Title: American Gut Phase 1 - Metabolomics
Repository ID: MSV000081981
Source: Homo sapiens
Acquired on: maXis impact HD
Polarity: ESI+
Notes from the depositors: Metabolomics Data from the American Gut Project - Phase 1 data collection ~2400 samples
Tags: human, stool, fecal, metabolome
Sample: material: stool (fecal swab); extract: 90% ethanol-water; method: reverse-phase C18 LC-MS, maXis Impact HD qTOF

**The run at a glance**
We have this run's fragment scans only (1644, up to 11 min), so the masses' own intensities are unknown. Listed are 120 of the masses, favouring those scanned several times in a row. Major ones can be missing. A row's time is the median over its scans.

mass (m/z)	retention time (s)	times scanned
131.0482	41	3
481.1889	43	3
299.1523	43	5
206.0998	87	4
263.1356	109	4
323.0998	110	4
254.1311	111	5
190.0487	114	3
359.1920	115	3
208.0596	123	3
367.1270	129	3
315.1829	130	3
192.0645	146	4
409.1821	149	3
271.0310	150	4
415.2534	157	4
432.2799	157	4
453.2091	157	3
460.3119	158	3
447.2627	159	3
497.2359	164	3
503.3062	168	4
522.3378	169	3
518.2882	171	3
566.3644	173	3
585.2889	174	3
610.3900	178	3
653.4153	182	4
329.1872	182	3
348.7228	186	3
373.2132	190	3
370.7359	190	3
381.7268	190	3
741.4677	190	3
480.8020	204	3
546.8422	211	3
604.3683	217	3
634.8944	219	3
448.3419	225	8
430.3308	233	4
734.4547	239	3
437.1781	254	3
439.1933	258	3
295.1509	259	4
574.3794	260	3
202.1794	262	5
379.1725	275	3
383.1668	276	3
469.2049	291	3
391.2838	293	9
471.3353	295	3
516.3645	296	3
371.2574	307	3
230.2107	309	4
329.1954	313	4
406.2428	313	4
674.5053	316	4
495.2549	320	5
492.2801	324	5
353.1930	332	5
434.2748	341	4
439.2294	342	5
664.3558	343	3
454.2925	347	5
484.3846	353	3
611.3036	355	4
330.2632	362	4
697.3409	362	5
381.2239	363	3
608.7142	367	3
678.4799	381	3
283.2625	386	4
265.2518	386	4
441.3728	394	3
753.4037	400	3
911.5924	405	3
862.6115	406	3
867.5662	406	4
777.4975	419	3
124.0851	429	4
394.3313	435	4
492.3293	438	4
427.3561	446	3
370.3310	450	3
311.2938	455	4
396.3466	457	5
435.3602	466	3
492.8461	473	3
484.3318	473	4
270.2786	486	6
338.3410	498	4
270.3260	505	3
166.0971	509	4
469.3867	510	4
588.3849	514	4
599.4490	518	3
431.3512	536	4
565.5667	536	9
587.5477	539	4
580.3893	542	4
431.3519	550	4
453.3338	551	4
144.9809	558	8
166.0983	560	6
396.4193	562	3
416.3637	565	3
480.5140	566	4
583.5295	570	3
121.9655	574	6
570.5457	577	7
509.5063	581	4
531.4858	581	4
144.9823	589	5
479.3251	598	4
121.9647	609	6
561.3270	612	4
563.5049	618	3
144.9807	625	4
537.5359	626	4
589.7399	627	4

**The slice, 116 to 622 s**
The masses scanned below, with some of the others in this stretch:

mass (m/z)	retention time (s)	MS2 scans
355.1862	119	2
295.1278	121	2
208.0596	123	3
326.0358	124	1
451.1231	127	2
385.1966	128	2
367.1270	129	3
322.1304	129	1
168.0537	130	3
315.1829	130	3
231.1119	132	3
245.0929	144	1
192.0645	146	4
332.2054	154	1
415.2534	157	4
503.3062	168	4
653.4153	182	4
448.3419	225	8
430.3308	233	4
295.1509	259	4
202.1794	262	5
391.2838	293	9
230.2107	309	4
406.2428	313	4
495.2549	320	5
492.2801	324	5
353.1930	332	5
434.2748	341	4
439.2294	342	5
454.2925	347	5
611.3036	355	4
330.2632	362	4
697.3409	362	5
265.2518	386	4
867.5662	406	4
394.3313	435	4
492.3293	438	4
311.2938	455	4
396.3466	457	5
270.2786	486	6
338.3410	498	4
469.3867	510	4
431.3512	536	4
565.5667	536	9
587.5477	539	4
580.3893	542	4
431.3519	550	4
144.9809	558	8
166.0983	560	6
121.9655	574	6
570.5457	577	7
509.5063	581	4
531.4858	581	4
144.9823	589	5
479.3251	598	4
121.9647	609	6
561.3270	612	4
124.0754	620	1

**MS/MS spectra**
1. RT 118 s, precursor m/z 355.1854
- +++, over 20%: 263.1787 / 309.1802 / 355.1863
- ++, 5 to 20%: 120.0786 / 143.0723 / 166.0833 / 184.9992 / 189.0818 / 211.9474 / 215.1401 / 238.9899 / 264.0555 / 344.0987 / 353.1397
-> Precursor loses CH2O2 to 309.1802. Ion formula probably C17H27N2O6+. This scan alone may not settle the call.

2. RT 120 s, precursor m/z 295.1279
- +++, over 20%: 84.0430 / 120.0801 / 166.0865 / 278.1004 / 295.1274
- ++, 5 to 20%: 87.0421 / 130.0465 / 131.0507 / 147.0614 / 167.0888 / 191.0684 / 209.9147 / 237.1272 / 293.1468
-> Precursor loses NH3 to 278.1004, C5H7NO3 to 166.0865. Fragments: 166.0865 C9H12NO2+, 120.0801 C8H10N+. [M+H]+ of C14H18N2O5; best candidate, uncertain: Glutamylphenylalanine, NC(CCC(=O)NC(Cc1ccccc1)C(=O)O)C(=O)O. (p = 0.58). Likely class: Carboxylic acids and derivatives.
Chance of each structure for C14H18N2O5 [M+H]+:
Glutamylphenylalanine, NC(CCC(=O)NC(Cc1ccccc1)C(=O)O)C(=O)O (58%)
other (42%)

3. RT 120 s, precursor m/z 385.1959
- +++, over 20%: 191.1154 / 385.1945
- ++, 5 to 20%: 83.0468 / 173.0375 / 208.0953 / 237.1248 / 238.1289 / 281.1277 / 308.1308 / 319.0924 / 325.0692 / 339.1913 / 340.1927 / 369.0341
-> Precursor loses CH2O2 to 339.1913.

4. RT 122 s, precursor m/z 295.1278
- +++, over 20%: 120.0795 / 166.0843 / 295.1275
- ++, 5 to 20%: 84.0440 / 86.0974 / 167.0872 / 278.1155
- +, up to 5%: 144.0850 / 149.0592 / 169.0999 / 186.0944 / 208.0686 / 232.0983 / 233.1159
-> Precursor loses C5H7NO3 to 166.0843. Fragment formulas: 169.0999 C13H13+, 149.0592 C9H9O2+, 120.0795 C8H10N+, 84.0440 C4H6NO+. [M+H]+ of C14H18N2O5; best candidate, uncertain: Glutamylphenylalanine, NC(CCC(=O)NC(Cc1ccccc1)C(=O)O)C(=O)O.

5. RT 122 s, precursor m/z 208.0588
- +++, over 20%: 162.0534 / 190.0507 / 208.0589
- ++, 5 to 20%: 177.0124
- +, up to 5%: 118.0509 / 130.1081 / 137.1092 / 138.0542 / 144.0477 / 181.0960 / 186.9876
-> Precursor loses CH2O2 to 162.0534. Ion C10H10NO4+, likely [M+H]+ of C10H9NO4; structure open. This scan alone may not settle the call. (p = 0.90)

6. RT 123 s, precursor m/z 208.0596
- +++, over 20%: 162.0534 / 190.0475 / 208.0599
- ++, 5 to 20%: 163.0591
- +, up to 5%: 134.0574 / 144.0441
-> Precursor loses CH2O2 to 162.0534. Ion C10H10NO4+, likely [M+H]+ of C10H9NO4; structure open. This scan alone may not settle the call. (p = 0.92)

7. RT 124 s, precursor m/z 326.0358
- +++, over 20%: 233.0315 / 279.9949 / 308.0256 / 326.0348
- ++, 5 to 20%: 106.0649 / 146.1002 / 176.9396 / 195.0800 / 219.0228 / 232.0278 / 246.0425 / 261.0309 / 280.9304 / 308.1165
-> Precursor loses H2O to 308.0256, C2H6O to 279.9949. Ion formula probably C11H12N5O3S2+. This scan alone may not settle the call.

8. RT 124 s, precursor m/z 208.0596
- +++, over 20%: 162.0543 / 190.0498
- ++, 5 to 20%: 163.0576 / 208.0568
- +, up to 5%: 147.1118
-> Precursor loses H2O to 190.0498, CH2O2 to 162.0543. Ion C10H10NO4+, likely [M+H]+ of C10H9NO4; structure open. This scan alone may not settle the call. (p = 0.92)

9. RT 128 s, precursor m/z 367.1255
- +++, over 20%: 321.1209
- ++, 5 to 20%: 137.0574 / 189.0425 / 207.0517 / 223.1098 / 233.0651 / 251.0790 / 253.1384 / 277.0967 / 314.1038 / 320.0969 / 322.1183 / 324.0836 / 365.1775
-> Precursor loses CH2O2 to 321.1209. Ion formula probably C20H19N2O5+. This scan alone may not settle the call. (p = 0.79)

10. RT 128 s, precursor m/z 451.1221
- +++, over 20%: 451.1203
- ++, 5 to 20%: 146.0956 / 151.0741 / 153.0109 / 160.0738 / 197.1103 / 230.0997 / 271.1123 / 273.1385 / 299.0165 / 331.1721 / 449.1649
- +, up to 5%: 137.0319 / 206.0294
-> By mass alone: 146.0956 C10H12N+.

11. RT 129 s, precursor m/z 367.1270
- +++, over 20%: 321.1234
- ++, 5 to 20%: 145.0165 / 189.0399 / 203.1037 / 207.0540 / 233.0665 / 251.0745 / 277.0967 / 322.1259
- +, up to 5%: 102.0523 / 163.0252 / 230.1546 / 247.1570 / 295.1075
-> Ion formula probably C18H18F3N2O3+. This scan alone may not settle the call.

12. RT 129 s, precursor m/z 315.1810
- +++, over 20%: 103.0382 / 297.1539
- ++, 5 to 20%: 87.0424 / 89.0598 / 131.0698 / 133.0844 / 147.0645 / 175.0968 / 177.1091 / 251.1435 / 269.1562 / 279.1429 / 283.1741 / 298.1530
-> Probably not a sample metabolite as such: magnesium adduct ion, MgC15H31O3S+. (p = 0.50)

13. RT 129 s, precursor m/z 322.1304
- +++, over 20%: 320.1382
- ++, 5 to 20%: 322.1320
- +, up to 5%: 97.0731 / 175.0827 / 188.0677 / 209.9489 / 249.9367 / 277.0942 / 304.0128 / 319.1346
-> Ion formula probably C17H16N5O2+. This scan alone may not settle the call.

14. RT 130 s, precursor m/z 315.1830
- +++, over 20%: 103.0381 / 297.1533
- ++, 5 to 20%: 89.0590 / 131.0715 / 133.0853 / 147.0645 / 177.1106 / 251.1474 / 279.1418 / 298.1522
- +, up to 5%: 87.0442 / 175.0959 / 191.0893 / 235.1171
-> Probably not a sample metabolite as such: magnesium adduct ion, MgC15H31O3S+. (p = 0.50)

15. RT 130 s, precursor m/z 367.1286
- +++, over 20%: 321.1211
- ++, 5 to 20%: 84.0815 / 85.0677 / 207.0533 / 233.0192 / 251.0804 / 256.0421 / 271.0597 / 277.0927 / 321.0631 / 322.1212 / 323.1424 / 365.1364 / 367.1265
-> Assigned product ions: 321.1211 C19H17N2O3+, 271.0597 C15H11O5+, 251.0804 C15H11N2O2+, 207.0533 C13H7N2O+. Ion formula probably C20H19N2O5+. (p = 0.59)

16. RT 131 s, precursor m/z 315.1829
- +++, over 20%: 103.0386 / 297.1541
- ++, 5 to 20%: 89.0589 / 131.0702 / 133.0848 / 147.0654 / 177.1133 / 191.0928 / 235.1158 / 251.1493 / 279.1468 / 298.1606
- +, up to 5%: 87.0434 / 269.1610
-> Probably not a sample metabolite as such: magnesium adduct ion, MgC15H31O3S+. (p = 0.50)

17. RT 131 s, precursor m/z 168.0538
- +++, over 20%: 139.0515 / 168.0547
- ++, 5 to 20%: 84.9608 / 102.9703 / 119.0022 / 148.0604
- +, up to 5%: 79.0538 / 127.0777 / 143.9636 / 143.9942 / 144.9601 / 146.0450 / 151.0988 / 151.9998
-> Not annotated.

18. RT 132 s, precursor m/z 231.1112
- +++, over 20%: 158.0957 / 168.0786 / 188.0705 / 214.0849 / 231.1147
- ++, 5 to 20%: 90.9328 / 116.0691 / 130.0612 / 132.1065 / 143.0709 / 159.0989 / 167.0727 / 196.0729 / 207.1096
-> Precursor loses NH3 to 214.0849, H2O + NH3 to 196.0729. Tentative formulas, best first: C13H15N2O2+ 0.92. The first would be C13H14N2O2 as [M+H]+. If C13H15N2O2+: assigned product ions: 214.0849 C13H12NO2+, 188.0705 C11H10NO2+, 158.0957 C11H12N+. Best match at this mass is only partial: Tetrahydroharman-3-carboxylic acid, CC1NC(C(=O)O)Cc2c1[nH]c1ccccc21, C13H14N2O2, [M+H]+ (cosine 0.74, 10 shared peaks).

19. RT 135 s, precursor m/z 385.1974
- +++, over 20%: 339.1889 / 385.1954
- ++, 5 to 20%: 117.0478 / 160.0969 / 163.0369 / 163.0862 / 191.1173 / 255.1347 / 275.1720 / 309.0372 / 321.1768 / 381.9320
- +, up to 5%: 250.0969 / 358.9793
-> By mass alone: 160.0969 C7H14NO3+.

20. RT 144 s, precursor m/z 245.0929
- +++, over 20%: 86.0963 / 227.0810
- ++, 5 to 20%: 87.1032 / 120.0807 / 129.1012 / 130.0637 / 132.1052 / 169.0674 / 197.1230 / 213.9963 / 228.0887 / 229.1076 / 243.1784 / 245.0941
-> Precursor loses H2O to 227.0810. By mass alone: 120.0807 C8H10N+. Tentative formulas, best first: C13H13N2O3+ 0.29.

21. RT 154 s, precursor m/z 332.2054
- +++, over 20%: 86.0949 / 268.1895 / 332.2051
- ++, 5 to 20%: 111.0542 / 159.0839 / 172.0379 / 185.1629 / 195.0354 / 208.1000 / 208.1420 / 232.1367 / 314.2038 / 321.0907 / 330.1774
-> Precursor loses CH2O2 + H2O to 268.1895. By mass alone: 111.0542 C5H7N2O+.

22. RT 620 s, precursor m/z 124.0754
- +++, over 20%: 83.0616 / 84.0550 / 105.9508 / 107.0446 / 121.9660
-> The ion is C7H10NO+.

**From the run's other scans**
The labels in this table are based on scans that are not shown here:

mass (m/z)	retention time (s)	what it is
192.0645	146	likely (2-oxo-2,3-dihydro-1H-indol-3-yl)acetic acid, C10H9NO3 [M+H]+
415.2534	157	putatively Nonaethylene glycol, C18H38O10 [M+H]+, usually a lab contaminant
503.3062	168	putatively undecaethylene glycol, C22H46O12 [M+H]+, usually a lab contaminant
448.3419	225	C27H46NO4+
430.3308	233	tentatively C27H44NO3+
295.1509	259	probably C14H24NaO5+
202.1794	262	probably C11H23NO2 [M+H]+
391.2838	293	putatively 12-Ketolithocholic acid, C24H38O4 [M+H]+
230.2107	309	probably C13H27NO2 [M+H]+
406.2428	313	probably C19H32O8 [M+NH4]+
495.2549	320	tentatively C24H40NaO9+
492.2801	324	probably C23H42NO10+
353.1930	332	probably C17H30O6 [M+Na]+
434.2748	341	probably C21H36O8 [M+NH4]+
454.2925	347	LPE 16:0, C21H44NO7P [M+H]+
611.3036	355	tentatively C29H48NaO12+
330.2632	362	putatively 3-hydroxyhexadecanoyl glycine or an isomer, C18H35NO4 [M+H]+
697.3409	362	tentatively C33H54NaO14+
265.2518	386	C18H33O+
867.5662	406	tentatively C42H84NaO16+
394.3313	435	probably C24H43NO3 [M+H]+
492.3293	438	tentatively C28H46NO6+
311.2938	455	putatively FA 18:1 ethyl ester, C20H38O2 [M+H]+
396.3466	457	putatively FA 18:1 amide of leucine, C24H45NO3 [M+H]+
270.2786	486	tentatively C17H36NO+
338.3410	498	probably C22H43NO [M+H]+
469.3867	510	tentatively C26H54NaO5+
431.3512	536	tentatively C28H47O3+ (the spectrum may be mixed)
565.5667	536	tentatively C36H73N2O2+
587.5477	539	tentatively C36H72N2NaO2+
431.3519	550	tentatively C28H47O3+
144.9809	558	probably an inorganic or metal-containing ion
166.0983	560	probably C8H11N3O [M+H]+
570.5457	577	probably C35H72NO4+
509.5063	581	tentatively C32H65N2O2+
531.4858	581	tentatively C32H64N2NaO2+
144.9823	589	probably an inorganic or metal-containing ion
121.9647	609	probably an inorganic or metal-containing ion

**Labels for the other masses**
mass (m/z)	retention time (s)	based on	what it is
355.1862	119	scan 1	tentatively C17H27N2O6+
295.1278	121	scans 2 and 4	tentatively Glutamylphenylalanine, C14H18N2O5 [M+H]+
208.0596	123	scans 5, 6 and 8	probably C10H9NO4 [M+H]+
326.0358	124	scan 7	tentatively C11H12N5O3S2+
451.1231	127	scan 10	not assigned
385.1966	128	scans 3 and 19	not assigned
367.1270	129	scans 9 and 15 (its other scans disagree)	tentatively C20H19N2O5+
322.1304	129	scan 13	tentatively C17H16N5O2+
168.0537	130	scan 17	not assigned
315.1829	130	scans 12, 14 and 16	probably a magnesium adduct ion
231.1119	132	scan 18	not assigned
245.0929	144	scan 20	not assigned
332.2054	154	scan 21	not assigned
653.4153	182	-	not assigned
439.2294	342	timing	probably [M+Na]+ of the molecule that gives 434.2748 (C21H36O8)
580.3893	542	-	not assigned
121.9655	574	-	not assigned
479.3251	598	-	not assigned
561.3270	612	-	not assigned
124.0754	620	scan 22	probably C7H10NO+

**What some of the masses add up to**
- At 341 s, 2 masses probably come from one molecule, C21H36O8: 434.2748 [M+NH4]+ and 439.2294 [M+Na]+.